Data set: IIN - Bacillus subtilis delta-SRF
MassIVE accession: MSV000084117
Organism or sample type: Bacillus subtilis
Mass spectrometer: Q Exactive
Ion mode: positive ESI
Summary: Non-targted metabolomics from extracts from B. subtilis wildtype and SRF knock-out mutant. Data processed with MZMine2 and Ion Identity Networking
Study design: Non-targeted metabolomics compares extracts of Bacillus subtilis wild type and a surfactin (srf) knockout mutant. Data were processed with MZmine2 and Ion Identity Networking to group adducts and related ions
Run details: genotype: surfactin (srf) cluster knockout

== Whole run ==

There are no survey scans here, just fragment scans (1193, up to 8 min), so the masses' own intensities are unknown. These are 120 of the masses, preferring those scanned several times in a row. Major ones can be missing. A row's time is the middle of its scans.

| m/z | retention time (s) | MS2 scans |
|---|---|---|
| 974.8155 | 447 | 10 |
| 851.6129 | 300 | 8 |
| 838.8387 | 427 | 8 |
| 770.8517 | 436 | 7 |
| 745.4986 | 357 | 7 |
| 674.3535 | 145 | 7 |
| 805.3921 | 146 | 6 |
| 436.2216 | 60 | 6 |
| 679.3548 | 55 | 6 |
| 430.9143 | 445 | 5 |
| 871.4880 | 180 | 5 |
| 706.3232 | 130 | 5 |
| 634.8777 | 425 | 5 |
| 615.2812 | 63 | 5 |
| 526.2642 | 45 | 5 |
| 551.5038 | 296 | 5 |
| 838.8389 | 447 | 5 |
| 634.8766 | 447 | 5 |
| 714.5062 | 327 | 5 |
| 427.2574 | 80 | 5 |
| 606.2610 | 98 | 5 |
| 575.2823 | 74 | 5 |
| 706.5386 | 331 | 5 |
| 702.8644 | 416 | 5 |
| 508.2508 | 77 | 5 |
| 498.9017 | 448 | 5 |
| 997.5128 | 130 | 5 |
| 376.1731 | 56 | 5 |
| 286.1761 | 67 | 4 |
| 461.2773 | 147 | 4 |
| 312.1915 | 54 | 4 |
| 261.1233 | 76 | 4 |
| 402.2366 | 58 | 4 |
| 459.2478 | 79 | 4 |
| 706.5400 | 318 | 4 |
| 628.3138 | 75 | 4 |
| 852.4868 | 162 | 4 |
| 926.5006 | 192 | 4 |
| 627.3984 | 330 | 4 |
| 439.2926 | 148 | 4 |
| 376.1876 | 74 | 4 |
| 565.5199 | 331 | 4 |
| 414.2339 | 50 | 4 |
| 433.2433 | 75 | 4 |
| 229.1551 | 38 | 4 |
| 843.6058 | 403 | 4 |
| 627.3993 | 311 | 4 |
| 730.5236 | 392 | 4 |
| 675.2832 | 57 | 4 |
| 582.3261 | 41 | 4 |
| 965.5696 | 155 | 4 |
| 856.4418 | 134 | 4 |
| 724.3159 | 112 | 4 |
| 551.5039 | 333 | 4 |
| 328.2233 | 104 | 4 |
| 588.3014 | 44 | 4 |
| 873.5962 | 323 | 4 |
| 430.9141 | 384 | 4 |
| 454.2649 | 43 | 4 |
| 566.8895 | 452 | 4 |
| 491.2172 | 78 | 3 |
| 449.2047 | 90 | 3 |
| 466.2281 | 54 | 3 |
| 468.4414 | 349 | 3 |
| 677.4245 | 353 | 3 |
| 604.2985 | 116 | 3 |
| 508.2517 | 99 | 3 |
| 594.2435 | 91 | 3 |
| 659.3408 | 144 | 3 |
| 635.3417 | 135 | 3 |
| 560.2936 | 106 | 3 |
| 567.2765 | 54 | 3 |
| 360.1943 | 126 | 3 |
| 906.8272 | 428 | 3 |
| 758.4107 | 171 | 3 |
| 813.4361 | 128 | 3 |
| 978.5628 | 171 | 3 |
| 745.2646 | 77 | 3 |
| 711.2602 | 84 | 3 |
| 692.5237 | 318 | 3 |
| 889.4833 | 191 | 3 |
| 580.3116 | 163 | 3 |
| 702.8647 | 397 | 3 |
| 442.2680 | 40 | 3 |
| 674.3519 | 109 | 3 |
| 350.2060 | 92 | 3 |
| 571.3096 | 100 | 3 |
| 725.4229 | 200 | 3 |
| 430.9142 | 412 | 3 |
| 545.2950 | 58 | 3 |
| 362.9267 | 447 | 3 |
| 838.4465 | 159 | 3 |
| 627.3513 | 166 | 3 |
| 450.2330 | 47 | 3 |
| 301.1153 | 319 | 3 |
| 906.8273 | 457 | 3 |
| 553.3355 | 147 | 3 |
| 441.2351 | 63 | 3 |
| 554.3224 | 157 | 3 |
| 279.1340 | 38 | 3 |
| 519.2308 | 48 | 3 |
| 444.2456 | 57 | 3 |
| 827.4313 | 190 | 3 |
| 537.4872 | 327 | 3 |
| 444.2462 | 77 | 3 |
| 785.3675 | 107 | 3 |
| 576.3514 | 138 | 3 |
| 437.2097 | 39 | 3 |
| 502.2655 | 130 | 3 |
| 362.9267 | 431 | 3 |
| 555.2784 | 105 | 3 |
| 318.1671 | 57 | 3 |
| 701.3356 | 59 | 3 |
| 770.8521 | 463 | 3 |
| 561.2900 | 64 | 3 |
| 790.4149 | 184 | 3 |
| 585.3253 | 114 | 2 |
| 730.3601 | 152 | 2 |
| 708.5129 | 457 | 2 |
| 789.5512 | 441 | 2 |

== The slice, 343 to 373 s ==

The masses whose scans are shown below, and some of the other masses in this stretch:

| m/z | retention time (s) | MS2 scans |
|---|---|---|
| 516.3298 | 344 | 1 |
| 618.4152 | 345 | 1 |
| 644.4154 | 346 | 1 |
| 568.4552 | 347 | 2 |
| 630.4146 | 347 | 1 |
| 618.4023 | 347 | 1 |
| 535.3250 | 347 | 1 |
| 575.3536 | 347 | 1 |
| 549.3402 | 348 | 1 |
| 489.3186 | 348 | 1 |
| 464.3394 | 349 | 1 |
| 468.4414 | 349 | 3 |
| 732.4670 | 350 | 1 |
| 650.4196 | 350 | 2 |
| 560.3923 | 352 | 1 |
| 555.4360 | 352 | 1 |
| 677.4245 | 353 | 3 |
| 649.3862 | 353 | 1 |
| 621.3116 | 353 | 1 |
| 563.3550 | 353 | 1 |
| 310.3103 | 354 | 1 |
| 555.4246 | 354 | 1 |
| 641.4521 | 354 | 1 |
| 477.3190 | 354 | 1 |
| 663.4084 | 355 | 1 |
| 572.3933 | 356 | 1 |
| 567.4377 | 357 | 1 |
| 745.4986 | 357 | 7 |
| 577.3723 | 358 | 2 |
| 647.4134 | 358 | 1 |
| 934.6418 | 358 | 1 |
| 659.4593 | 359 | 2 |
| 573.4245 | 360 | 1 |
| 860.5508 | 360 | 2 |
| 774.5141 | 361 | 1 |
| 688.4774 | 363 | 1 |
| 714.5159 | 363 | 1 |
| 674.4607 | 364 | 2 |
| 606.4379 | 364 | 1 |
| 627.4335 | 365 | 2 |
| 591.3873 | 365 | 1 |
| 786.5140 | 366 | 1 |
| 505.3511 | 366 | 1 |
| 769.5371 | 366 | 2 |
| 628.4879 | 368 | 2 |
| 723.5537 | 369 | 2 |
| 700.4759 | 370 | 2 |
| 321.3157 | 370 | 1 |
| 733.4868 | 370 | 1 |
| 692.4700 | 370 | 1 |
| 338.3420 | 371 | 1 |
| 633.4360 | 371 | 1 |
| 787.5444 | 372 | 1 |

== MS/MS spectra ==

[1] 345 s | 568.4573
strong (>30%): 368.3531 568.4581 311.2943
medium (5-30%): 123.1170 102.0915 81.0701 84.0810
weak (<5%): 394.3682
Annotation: The ion is C33H62NO6+. Class: Fatty Acyls.
Peaks: 568.4581: C33H62NO6+ (precursor); 394.3682: C25H48NO2+; 368.3531: C23H46NO2+; 311.2943: C20H39O2+; 123.1170: C9H15+; 102.0915: C5H12NO+; 84.0810: C5H10N+; 81.0701: C6H9+

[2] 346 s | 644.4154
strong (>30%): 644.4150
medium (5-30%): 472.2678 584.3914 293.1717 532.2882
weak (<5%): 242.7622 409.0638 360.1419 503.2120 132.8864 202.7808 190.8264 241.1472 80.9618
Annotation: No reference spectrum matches. Tentative formulas, best first: C35H59NNaO8+ 0.12.

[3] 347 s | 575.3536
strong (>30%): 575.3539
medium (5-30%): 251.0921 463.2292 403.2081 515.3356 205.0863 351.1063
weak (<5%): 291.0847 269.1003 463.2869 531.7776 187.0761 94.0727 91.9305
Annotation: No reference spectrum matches. Tentative formulas, best first: C31H52NaO8+ 0.17.

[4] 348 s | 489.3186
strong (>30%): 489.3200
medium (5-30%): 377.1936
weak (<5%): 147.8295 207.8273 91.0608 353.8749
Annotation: Tentative composition C27H46NaO6+.
Peaks: 489.3200: C27H46NaO6+ (precursor); 377.1936: C19H30NaO6+

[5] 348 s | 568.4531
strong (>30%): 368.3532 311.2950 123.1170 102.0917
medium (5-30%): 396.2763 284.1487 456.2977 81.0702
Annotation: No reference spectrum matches. Formula: undetermined. Small ions: 123.1170 C9H15+, 102.0917 C5H12NO+, 81.0702 C6H9+.

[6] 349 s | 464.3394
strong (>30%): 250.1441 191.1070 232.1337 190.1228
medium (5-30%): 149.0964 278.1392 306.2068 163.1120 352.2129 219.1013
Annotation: The ion is C27H46NO5+.
Peaks: 352.2129: C19H30NO5+; 306.2068: C18H28NO3+; 278.1392: C15H20NO4+; 250.1441: C14H20NO3+; 232.1337: C14H18NO2+; 219.1013: C13H15O3+; 191.1070: C12H15O2+; 190.1228: C12H16NO+; 163.1120: C11H15O+; 149.0964: C10H13O+

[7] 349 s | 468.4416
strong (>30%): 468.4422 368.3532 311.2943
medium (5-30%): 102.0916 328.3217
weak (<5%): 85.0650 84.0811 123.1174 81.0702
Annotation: [M+H]+ of C29H57NO3; probably CCCCCCCCCCCCCCCCCC(=O)OCCN1C(C)(C)CC(O)CC1(C)C or a near isomer. Class: Fatty Acyls.
Peaks: 468.4422: C29H58NO3+ (precursor); 368.3532: C23H46NO2+; 328.3217: C20H42NO2+; 311.2943: C20H39O2+; 123.1174: C9H15+; 102.0916: C5H12NO+; 85.0650: C5H9O+; 84.0811: C5H10N+; 81.0702: C6H9+

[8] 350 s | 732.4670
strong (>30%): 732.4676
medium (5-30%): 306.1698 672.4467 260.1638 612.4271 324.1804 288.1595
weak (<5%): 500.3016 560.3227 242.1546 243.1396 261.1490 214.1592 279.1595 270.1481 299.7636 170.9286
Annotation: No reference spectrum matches. Tentative formulas, best first: C34H71NO13P+ 0.34; C41H66NO10+ 0.18. Precursor loses C2H4O2 to 672.4467.

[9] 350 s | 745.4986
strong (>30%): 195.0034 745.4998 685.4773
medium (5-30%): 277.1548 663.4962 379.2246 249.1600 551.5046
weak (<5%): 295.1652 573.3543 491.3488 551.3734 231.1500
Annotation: Tentative composition C38H75NaO10P+.
Peaks: 745.4998: C38H75NaO10P+ (precursor); 685.4773: C36H71NaO8P+ (loss of C2H4O2); 573.3543: C28H55NaO8P+; 551.3734: C28H56O8P+; 277.1548: C11H27NaO4P+; 195.0034: C3H9NaO6P+

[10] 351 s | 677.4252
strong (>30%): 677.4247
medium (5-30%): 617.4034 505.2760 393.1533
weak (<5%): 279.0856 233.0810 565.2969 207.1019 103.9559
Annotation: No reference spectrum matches. Tentative formulas, best first: C31H66O13P+ 0.48; C36H62NaO10+ 0.30. Precursor loses C2H4O2 to 617.4034.

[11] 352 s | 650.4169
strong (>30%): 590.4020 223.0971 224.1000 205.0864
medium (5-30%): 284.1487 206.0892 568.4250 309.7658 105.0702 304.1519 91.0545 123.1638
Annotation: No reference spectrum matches. Formula: undetermined. Small ions: 105.0702 C8H9+, 91.0545 C7H7+.

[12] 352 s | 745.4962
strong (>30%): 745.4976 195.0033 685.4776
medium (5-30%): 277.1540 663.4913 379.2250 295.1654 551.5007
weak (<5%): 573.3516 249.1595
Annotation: Tentative composition C38H75NaO10P+.
Peaks: 745.4976: C38H75NaO10P+ (precursor); 685.4776: C36H71NaO8P+ (loss of C2H4O2); 573.3516: C28H55NaO8P+; 551.5007: C33H68NaO4+; 277.1540: C11H27NaO4P+; 195.0033: C3H9NaO6P+

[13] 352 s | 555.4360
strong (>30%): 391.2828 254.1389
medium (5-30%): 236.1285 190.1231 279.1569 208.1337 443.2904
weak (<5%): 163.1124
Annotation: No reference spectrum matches. Tentative formulas, best first: C31H59N2O6+ 0.39.

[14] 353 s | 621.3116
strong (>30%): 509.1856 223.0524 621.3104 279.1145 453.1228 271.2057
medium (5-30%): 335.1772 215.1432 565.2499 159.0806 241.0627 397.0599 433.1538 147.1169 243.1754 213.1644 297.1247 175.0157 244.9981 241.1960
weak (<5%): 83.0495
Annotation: Likely formula C33H50O7P2 ([M+H]+, ion C33H51O7P2+). Class: Benzene and substituted derivatives.
Peaks: 621.3104: C33H51O7P2+ (precursor); 565.2499: C29H43O7P2+ (loss of C4H8); 509.1856: C25H35O7P2+; 453.1228: C21H27O7P2+; 433.1538: C19H31O7P2+; 397.0599: C17H19O7P2+; 335.1772: C19H28O3P+; 297.1247: C15H22O4P+; 279.1145: C15H20O3P+; 271.2057: C19H27O+; 244.9981: C5H11O7P2+; 243.1754: C17H23O+; 241.1960: C18H25+; 241.0627: C11H14O4P+; 223.0524: C11H12O3P+; 215.1432: C15H19O+; 213.1644: C16H21+; 175.0157: C6H8O4P+; 159.0806: C11H11O+; 147.1169: C11H15+; 83.0495: C5H7O+

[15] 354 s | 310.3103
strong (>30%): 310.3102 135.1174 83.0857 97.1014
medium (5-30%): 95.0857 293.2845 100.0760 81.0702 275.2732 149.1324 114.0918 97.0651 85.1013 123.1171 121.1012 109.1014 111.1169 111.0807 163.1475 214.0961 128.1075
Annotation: Likely formula C20H39NO ([M+H]+, ion C20H40NO+).
Peaks: 310.3102: C20H40NO+ (precursor); 293.2845: C20H37O+ (loss of NH3); 275.2732: C20H35+ (loss of H2O + NH3); 163.1475: C12H19+; 149.1324: C11H17+; 135.1174: C10H15+; 128.1075: C7H14NO+; 123.1171: C9H15+; 121.1012: C9H13+; 114.0918: C6H12NO+; 111.1169: C8H15+; 111.0807: C7H11O+; 109.1014: C8H13+; 100.0760: C5H10NO+; 97.1014: C7H13+; 97.0651: C6H9O+; 95.0857: C7H11+; 85.1013: C6H13+; 83.0857: C6H11+; 81.0702: C6H9+

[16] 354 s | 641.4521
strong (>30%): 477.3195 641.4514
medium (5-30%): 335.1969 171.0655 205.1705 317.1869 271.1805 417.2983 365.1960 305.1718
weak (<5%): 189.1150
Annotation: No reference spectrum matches. Tentative formulas, best first: C38H61N2O6+ 0.13.

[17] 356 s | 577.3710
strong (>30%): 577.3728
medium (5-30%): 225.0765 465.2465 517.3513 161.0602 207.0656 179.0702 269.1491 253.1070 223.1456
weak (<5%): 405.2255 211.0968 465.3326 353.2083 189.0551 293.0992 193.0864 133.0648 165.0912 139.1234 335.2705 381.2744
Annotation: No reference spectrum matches. Tentative formulas, best first: C29H49N6O6+ 0.14. Precursor loses C2H4O2 to 517.3513. Small ions: 139.1234 C8H15N2+.

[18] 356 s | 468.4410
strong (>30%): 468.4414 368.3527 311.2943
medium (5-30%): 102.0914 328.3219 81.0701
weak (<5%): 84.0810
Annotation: [M+H]+ of C29H57NO3; probably CCCCCCCCCCCCCCCCCC(=O)OCCN1C(C)(C)CC(O)CC1(C)C or a near isomer. Class: Fatty Acyls.
Peaks: 468.4414: C29H58NO3+ (precursor); 368.3527: C23H46NO2+; 328.3219: C20H42NO2+; 311.2943: C20H39O2+; 102.0914: C5H12NO+; 84.0810: C5H10N+; 81.0701: C6H9+

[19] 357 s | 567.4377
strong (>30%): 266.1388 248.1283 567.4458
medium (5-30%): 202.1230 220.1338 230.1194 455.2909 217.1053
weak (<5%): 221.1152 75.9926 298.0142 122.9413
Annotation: Tentative composition C32H59N2O6+.
Peaks: 266.1388: C14H20NO4+; 248.1283: C14H18NO3+; 220.1338: C13H18NO2+; 202.1230: C13H16NO+

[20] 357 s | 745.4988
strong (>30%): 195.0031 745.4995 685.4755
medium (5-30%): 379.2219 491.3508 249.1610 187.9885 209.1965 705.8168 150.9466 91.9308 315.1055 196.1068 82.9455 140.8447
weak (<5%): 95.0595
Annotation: Tentative composition C38H75NaO10P+.
Peaks: 745.4995: C38H75NaO10P+ (precursor); 491.3508: C26H52O6P+; 379.2219: C16H37NaO6P+; 195.0031: C3H9NaO6P+

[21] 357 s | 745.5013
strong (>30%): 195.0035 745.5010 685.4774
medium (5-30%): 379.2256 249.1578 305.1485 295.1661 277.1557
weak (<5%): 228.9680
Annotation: Tentative composition C38H75NaO10P+.
Peaks: 745.5010: C38H75NaO10P+ (precursor); 685.4774: C36H71NaO8P+ (loss of C2H4O2); 305.1485: C12H27NaO5P+; 195.0035: C3H9NaO6P+

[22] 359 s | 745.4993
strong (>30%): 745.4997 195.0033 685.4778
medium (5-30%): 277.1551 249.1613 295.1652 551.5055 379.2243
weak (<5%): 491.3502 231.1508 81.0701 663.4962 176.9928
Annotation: Tentative composition C38H75NaO10P+.
Peaks: 745.4997: C38H75NaO10P+ (precursor); 685.4778: C36H71NaO8P+ (loss of C2H4O2); 551.5055: C35H67O4+; 277.1551: C11H27NaO4P+; 195.0033: C3H9NaO6P+; 176.9928: C3H7NaO5P+; 81.0701: C6H9+

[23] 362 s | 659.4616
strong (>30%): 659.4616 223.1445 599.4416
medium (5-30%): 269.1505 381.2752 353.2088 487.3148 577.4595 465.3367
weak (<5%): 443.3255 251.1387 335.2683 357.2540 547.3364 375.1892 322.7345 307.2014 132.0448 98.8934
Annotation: Likely formula C36H64N2O7 ([M+Na]+, ion C36H64N2NaO7+).
Peaks: 659.4616: C36H64N2NaO7+ (precursor); 599.4416: C34H60N2NaO5+ (loss of C2H4O2); 577.4595: C34H61N2O5+ (loss of C2H3NaO2); 547.3364: C28H48N2NaO7+; 487.3148: C26H44N2NaO5+; 465.3367: C29H46NaO3+; 375.1892: C18H28N2NaO5+; 357.2540: C22H33N2O2+; 307.2014: C17H27N2O3+; 251.1387: C13H19N2O3+; 223.1445: C12H19N2O2+; 132.0448: C8H6NO+

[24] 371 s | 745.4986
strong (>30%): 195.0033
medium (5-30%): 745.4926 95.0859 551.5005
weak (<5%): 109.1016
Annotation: Likely formula C38H75O10P ([M+Na]+, ion C38H75NaO10P+). Class: Glycerophospholipids.
Peaks: 745.4926: C38H75NaO10P+ (precursor); 551.5005: C33H68NaO4+; 195.0033: C3H9NaO6P+; 109.1016: C8H13+; 95.0859: C7H11+

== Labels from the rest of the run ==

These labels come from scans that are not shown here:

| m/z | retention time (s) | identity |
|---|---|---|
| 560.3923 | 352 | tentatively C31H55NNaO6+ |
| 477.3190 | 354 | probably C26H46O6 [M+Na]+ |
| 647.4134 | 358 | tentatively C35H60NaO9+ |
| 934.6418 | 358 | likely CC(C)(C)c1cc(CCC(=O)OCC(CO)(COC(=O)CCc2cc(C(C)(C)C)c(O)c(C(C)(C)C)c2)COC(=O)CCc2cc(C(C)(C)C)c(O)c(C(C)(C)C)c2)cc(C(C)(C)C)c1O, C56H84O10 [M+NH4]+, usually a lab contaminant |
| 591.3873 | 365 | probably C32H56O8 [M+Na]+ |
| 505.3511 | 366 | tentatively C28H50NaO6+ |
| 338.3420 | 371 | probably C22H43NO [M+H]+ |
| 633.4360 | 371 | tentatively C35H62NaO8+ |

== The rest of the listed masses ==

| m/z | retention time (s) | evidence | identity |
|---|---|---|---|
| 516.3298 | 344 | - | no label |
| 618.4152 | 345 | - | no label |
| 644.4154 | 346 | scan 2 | no label |
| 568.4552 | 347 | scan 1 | C33H62NO6+ |
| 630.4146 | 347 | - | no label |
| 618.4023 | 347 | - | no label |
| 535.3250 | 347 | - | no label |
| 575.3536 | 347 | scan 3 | no label |
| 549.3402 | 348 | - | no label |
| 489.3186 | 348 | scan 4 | tentatively C27H46NaO6+ |
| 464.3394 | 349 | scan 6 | C27H46NO5+ |
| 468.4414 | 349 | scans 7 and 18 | likely CCCCCCCCCCCCCCCCCC(=O)OCCN1C(C)(C)CC(O)CC1(C)C or an isomer, C29H57NO3 [M+H]+, usually a lab contaminant |
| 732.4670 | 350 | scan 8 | no label |
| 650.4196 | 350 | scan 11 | no label |
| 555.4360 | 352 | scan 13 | no label |
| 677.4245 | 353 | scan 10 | no label |
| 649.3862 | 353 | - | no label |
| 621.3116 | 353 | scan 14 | probably C33H50O7P2 [M+H]+ |
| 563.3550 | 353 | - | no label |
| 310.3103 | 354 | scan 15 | probably C20H39NO [M+H]+ |
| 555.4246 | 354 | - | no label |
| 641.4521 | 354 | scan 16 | no label |
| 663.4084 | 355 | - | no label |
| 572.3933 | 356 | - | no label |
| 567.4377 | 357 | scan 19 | tentatively C32H59N2O6+ |
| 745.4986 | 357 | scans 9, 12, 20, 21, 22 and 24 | probably C38H75O10P [M+Na]+ |
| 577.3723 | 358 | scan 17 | no label |
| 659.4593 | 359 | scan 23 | probably C36H64N2O7 [M+Na]+ |
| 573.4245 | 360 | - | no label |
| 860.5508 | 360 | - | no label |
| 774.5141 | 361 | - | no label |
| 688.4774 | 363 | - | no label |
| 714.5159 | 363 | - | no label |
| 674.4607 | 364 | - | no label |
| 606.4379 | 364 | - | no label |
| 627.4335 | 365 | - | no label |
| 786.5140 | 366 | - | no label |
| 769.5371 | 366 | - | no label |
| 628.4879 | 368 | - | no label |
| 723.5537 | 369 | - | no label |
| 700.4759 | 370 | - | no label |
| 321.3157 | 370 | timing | probably [M+H-NH3]+ of the molecule that gives 338.3420 (C22H43NO) |
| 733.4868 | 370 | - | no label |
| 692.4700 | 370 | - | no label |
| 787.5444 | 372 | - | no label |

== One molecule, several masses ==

- At 371 s, 2 masses probably come from one molecule, C22H43NO: 338.3420 [M+H]+ and 321.3157 [M+H-NH3]+.